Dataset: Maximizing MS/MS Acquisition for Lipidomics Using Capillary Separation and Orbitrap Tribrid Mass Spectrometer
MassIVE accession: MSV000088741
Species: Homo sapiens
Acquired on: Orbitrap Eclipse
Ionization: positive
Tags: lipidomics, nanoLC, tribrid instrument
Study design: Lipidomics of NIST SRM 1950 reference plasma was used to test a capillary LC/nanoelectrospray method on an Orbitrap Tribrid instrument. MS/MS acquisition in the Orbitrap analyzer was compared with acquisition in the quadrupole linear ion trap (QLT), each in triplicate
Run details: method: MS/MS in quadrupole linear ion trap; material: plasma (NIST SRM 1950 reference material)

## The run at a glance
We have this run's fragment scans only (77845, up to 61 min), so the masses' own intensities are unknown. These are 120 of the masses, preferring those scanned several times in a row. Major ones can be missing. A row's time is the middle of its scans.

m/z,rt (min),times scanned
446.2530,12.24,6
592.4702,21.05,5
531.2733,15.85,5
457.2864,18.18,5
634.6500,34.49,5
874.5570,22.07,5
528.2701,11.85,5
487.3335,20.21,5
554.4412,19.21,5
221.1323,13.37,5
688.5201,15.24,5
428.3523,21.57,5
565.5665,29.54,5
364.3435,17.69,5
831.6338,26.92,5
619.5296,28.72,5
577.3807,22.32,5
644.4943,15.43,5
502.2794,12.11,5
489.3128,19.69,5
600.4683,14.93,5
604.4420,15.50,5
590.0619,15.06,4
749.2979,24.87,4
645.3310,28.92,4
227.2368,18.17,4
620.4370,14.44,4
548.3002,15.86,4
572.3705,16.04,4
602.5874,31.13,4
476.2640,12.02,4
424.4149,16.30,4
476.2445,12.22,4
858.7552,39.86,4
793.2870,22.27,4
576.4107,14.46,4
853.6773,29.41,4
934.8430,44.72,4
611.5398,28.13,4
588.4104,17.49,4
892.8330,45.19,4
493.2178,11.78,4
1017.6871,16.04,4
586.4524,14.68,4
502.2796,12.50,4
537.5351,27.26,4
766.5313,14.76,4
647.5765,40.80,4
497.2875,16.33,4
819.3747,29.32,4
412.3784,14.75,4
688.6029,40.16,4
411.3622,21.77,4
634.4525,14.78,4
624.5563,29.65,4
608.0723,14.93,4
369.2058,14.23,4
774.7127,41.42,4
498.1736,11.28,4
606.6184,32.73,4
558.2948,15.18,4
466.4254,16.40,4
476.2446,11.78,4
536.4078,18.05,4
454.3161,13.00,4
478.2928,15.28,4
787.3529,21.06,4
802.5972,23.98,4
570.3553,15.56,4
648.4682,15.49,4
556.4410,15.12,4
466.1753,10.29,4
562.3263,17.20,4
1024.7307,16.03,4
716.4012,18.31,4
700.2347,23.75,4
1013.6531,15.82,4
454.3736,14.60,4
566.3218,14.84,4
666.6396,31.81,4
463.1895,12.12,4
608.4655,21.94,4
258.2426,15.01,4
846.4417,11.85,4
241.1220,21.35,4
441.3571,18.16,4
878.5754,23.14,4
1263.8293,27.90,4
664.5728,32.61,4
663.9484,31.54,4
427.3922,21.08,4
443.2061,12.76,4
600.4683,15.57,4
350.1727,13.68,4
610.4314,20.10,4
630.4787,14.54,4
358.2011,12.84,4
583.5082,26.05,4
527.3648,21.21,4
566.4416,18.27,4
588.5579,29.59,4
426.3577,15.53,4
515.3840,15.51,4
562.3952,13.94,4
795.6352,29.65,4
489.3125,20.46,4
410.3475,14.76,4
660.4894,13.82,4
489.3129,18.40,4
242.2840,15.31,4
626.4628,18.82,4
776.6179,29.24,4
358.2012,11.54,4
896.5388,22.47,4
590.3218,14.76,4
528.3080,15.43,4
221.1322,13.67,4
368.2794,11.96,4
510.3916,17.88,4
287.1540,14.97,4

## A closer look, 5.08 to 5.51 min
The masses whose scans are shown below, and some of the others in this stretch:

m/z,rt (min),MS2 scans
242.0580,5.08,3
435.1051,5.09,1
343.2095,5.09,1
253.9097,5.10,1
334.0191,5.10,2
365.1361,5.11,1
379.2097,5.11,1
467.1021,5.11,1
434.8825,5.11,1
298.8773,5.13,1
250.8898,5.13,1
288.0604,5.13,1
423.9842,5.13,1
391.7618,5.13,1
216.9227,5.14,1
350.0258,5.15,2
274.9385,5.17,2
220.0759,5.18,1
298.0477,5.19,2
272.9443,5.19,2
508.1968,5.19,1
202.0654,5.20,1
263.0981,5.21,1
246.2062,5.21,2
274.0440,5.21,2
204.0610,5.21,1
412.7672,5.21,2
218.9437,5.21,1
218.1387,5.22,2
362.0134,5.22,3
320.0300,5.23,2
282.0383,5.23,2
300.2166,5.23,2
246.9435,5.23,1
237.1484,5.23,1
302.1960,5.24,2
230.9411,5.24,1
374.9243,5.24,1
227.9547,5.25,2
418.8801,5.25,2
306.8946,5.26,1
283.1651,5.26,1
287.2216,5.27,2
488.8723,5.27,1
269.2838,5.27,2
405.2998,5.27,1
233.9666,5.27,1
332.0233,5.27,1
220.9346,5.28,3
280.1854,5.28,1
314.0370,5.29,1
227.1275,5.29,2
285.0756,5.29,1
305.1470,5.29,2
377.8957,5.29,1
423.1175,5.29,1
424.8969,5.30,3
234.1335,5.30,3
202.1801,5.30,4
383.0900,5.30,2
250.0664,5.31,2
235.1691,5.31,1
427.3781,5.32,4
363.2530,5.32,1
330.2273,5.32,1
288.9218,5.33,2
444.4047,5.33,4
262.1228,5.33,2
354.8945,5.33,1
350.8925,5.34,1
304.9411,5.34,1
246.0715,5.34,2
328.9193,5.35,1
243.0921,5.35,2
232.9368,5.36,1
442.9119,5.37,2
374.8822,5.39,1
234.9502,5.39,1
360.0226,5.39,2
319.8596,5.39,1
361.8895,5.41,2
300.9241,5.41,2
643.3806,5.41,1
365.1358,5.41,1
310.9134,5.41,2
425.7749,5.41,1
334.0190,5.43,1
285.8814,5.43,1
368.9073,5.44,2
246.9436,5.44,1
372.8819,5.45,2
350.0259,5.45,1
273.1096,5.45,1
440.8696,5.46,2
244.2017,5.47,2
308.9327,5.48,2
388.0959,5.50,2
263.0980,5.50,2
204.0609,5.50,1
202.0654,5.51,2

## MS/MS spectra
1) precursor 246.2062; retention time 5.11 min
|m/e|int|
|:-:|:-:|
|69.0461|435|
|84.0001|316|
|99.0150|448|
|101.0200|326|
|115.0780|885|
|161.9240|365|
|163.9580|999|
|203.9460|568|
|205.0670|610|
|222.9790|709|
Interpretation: Ion formula probably C13H28NO3+. Some main peaks are unassigned, so the spectrum may be mixed.

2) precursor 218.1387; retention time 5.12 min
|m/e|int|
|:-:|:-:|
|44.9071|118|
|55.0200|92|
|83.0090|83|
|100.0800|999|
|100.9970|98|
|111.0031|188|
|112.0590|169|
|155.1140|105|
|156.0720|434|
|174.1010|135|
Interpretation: Ion formula probably C10H20NO4+. Some main peaks are unassigned, so the spectrum may be mixed.

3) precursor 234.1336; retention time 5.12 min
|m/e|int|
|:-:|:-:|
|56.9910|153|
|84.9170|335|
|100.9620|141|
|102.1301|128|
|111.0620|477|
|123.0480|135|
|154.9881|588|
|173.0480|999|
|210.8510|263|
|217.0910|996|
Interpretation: Ion formula probably C10H20NO5+. Some main peaks are unassigned, so the spectrum may be mixed.

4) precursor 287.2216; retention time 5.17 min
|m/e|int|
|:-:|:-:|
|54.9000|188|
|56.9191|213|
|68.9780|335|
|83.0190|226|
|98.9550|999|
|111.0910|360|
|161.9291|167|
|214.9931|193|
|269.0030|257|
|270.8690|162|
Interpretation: Not annotated.

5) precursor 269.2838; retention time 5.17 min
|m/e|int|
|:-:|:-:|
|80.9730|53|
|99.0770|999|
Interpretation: Ion formula probably C18H37O+. Some main peaks are unassigned, so the spectrum may be mixed.

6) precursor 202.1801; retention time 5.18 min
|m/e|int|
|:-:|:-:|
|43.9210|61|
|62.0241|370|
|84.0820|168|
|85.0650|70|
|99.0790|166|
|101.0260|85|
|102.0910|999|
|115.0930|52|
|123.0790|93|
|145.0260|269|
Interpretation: Likely formula C11H23NO2 ([M+H]+, ion C11H24NO2+). Confidence 0.90.
Peaks: 62.0241 CH4NO2+ (C10H20 lost); 85.0650 C5H9O+ (C6H15NO lost); 102.0910 C5H12NO+ (C6H12O lost)
Candidates for C11H23NO2 [M+H]+, with the chance of each: 4-Hydroxy-1-(2-hydroxyethyl)-2,2,6,6-tetramethylpiperidine, CC1(C)CC(O)CC(C)(C)N1CCO (43%); not listed (57%)

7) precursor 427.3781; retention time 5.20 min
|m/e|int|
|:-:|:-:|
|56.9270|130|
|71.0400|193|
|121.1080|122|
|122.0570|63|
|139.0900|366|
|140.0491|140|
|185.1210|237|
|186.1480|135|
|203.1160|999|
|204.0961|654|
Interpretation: Ion formula C26H51O4+; adduct and structure open. This scan alone may not settle the call. Some main peaks are unassigned, so the spectrum may be mixed.

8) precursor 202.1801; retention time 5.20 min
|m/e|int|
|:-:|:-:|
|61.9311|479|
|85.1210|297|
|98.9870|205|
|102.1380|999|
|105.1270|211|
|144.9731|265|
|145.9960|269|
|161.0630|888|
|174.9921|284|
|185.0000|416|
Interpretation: Ion formula probably C11H24NO2+. Some main peaks are unassigned, so the spectrum may be mixed.

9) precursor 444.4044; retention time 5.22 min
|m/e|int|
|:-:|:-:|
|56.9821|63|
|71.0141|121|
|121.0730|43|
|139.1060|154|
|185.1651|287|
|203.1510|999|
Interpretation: Ion formula probably C26H54NO4+. Confidence 0.62.

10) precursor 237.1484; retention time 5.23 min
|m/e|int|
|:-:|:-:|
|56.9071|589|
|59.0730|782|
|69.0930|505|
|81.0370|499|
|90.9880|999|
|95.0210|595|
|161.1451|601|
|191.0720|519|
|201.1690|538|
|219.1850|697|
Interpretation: No confident match or formula.

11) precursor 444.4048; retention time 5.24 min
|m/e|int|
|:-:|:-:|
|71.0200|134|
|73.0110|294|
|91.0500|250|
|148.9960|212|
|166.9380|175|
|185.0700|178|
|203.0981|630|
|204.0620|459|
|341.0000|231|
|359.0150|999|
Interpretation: Ion formula C26H54NO4+; adduct and structure open. This scan alone may not settle the call. Some main peaks are unassigned, so the spectrum may be mixed.

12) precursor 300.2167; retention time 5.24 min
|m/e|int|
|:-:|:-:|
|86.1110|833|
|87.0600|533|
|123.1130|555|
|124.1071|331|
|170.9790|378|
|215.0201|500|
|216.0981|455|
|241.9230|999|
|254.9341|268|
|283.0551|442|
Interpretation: Ion formula probably C16H30NO4+. This scan alone may not settle the call. Some main peaks are unassigned, so the spectrum may be mixed.

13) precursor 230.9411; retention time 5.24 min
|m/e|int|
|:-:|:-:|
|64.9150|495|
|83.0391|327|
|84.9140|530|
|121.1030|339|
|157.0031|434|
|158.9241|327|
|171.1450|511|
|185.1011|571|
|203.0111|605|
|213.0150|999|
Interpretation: Not annotated.

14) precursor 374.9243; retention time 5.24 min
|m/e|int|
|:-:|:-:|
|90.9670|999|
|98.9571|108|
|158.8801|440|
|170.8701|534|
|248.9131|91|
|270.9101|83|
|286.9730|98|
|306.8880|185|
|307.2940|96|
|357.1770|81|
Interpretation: Likely inorganic or metal-containing ion. Confidence 0.65.

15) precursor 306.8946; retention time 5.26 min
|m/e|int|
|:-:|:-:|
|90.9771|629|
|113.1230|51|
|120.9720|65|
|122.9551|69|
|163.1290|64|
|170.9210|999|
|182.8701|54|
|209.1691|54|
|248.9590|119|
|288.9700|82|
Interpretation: Likely inorganic or metal-containing ion. Confidence 0.65.

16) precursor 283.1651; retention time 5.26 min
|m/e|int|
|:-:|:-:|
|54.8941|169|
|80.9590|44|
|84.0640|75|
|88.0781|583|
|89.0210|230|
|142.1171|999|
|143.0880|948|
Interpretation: Ion formula probably C14H23N2O4+. This scan alone may not settle the call. Some main peaks are unassigned, so the spectrum may be mixed.

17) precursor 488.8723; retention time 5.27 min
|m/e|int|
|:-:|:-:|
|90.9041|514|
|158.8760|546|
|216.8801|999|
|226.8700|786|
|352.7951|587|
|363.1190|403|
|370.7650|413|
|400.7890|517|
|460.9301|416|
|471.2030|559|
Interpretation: Likely inorganic or metal-containing ion. Confidence 0.65.

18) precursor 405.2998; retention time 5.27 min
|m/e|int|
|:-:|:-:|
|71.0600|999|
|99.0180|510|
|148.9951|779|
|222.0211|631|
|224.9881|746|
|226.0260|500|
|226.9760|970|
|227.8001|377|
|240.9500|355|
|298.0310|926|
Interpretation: Unassigned.

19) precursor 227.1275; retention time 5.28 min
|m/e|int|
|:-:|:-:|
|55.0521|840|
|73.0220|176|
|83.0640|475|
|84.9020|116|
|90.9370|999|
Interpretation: Ion formula C12H19O4+; adduct and structure open. This scan alone may not settle the call. Some main peaks are unassigned, so the spectrum may be mixed.

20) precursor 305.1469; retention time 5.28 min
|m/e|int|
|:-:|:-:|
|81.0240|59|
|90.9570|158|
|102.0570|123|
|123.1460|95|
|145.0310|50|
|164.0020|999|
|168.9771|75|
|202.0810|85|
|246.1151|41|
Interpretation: Ion formula C14H22N2NaO4+; adduct and structure open. This scan alone may not settle the call. Some main peaks are unassigned, so the spectrum may be mixed.

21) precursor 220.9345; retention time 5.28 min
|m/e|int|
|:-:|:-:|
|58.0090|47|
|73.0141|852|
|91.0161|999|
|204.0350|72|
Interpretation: Likely siloxane background ion. This scan alone may not settle the call. Confidence 0.93.

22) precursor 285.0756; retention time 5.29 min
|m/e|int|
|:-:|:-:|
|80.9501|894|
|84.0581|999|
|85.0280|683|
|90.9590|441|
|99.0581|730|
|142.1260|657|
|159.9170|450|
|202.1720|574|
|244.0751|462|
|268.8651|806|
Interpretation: Ion formula probably C16H13O5+. Some main peaks are unassigned, so the spectrum may be mixed.

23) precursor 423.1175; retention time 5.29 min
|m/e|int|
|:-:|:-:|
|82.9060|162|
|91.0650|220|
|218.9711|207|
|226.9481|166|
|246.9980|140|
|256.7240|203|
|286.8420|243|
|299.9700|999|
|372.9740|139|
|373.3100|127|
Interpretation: Not annotated.

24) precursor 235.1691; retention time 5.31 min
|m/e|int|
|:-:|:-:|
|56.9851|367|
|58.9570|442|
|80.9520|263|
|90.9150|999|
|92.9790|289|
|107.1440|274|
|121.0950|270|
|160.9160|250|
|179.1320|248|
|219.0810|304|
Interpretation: Ion formula probably C15H23O2+. Some main peaks are unassigned, so the spectrum may be mixed.

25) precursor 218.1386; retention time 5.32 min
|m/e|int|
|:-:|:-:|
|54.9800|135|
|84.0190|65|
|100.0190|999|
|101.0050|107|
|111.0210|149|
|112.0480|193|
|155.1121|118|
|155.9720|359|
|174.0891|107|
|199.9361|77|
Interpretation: Ion formula probably C10H20NO4+.

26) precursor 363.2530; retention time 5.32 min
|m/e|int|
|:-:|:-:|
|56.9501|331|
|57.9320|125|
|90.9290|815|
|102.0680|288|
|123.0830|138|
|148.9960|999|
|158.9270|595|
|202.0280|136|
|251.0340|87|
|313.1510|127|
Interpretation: Ion formula probably C22H35O4+. This scan alone may not settle the call. Some main peaks are unassigned, so the spectrum may be mixed.

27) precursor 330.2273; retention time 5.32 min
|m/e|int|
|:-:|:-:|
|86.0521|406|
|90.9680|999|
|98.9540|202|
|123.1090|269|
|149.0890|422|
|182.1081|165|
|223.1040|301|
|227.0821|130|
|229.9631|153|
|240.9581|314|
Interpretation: Ion formula probably C17H32NO5+. This scan alone may not settle the call. Some main peaks are unassigned, so the spectrum may be mixed.

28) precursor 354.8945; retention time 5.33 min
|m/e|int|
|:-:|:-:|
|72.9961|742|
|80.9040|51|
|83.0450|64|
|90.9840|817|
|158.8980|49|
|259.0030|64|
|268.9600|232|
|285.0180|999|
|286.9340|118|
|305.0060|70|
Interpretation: Likely inorganic or metal-containing ion. Confidence 0.65.

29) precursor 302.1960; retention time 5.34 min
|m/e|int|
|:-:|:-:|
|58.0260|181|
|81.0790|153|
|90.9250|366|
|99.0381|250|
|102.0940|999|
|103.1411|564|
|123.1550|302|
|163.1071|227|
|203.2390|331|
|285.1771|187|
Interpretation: Ion formula probably C15H28NO5+. Some main peaks are unassigned, so the spectrum may be mixed.

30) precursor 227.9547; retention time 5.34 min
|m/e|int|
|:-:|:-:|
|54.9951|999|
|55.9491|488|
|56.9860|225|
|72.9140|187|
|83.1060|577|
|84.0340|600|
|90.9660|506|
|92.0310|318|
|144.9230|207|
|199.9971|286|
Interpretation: Unassigned.

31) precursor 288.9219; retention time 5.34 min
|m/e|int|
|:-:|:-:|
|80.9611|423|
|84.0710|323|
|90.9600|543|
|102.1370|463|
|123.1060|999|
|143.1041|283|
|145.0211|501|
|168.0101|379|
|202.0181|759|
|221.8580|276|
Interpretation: Likely inorganic or metal-containing ion. This scan alone may not settle the call. Confidence 0.78.

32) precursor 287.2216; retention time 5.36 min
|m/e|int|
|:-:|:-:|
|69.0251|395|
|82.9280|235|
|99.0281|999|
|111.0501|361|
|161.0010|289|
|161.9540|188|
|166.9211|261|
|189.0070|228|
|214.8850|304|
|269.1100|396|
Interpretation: Ion formula probably C16H31O4+. Some main peaks are unassigned, so the spectrum may be mixed.

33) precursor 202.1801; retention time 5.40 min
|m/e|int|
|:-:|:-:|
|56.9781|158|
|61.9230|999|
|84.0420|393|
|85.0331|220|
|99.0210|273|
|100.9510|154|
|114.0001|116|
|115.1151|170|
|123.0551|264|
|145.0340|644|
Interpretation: No confident match or formula.

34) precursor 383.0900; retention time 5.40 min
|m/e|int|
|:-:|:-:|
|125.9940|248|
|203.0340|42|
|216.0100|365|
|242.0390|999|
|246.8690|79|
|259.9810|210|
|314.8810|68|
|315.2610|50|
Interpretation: Formula candidates: C16H19N2O7S+, score 0.14.

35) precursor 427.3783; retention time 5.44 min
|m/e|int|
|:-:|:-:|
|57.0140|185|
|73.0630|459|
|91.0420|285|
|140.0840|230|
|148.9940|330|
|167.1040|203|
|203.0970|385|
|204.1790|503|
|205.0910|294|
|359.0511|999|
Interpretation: Ion formula C26H51O4+; adduct and structure open. This scan alone may not settle the call. Some main peaks are unassigned, so the spectrum may be mixed.

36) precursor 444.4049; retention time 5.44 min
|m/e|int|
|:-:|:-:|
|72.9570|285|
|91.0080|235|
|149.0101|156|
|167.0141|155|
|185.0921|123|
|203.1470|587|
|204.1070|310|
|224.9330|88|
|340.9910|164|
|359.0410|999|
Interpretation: Ion formula probably C26H54NO4+. Some main peaks are unassigned, so the spectrum may be mixed.

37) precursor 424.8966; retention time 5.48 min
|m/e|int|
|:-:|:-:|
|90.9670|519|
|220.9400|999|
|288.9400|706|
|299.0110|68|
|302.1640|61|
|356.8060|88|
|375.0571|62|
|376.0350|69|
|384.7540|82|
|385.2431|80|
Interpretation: Likely inorganic or metal-containing ion. Confidence 0.65.

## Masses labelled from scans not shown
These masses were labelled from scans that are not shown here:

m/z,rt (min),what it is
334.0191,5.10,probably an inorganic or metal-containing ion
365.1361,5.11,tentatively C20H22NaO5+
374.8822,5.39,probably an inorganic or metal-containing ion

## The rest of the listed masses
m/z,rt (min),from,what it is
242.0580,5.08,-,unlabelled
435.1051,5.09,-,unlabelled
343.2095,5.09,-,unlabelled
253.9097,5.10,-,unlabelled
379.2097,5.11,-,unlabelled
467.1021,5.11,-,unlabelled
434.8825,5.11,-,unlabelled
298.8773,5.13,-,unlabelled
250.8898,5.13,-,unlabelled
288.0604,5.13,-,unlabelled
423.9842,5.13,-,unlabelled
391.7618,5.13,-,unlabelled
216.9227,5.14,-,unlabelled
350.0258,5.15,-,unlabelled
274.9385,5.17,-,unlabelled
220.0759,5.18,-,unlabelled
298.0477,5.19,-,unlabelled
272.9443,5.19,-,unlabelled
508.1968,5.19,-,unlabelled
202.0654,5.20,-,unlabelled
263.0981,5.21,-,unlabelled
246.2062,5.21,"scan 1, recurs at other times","tentatively C13H28NO3+ (the spectrum may be mixed) (perhaps background, or a peak's tail)"
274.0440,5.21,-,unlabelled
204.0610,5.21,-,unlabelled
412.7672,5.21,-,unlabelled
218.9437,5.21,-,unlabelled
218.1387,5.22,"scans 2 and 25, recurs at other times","tentatively C10H20NO4+ (the spectrum may be mixed) (perhaps background, or a peak's tail)"
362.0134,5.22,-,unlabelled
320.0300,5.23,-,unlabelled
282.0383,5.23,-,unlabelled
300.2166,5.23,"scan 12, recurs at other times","tentatively C16H30NO4+ (the spectrum may be mixed) (perhaps background, or a peak's tail)"
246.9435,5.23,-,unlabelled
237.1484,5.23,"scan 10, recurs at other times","unlabelled (perhaps background, or a peak's tail)"
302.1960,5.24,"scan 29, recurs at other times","tentatively C15H28NO5+ (the spectrum may be mixed) (perhaps background, or a peak's tail)"
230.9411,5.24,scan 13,unlabelled
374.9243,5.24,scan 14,probably an inorganic or metal-containing ion
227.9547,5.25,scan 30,unlabelled
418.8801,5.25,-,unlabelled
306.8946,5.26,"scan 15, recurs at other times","probably an inorganic or metal-containing ion (perhaps background, or a peak's tail)"
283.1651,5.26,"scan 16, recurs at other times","tentatively C14H23N2O4+ (the spectrum may be mixed) (perhaps background, or a peak's tail)"
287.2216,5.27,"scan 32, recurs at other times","tentatively C16H31O4+ (the spectrum may be mixed) (perhaps background, or a peak's tail)"
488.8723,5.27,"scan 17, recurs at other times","probably an inorganic or metal-containing ion (perhaps background, or a peak's tail)"
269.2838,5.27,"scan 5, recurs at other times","tentatively C18H37O+ (the spectrum may be mixed) (perhaps background, or a peak's tail)"
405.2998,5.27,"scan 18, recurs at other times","unlabelled (perhaps background, or a peak's tail)"
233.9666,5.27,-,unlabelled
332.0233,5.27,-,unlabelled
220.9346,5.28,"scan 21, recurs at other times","probably a siloxane background ion (perhaps background, or a peak's tail)"
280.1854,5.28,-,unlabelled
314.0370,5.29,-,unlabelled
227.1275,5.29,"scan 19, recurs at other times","probably C12H19O4+ (the spectrum may be mixed) (perhaps background, or a peak's tail)"
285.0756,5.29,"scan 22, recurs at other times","tentatively C16H13O5+ (the spectrum may be mixed) (perhaps background, or a peak's tail)"
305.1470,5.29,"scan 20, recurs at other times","probably C14H22N2NaO4+ (the spectrum may be mixed) (perhaps background, or a peak's tail)"
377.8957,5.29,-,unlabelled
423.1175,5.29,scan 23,unlabelled
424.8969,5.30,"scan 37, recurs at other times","probably an inorganic or metal-containing ion (perhaps background, or a peak's tail)"
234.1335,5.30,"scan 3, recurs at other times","tentatively C10H20NO5+ (the spectrum may be mixed) (perhaps background, or a peak's tail)"
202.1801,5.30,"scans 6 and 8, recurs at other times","probably C11H23NO2 [M+H]+ (perhaps background, or a peak's tail)"
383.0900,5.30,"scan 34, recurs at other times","unlabelled (perhaps background, or a peak's tail)"
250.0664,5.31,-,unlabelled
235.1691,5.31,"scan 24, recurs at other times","tentatively C15H23O2+ (the spectrum may be mixed) (perhaps background, or a peak's tail)"
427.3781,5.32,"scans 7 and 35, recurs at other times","probably C26H51O4+ (the spectrum may be mixed) (perhaps background, or a peak's tail)"
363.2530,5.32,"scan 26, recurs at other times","tentatively C22H35O4+ (the spectrum may be mixed) (perhaps background, or a peak's tail)"
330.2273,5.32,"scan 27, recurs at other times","tentatively C17H32NO5+ (the spectrum may be mixed) (perhaps background, or a peak's tail)"
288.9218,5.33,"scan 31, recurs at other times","probably an inorganic or metal-containing ion (perhaps background, or a peak's tail)"
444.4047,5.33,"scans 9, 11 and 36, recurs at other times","tentatively C26H54NO4+ (perhaps background, or a peak's tail)"
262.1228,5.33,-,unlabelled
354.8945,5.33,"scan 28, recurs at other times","probably an inorganic or metal-containing ion (perhaps background, or a peak's tail)"
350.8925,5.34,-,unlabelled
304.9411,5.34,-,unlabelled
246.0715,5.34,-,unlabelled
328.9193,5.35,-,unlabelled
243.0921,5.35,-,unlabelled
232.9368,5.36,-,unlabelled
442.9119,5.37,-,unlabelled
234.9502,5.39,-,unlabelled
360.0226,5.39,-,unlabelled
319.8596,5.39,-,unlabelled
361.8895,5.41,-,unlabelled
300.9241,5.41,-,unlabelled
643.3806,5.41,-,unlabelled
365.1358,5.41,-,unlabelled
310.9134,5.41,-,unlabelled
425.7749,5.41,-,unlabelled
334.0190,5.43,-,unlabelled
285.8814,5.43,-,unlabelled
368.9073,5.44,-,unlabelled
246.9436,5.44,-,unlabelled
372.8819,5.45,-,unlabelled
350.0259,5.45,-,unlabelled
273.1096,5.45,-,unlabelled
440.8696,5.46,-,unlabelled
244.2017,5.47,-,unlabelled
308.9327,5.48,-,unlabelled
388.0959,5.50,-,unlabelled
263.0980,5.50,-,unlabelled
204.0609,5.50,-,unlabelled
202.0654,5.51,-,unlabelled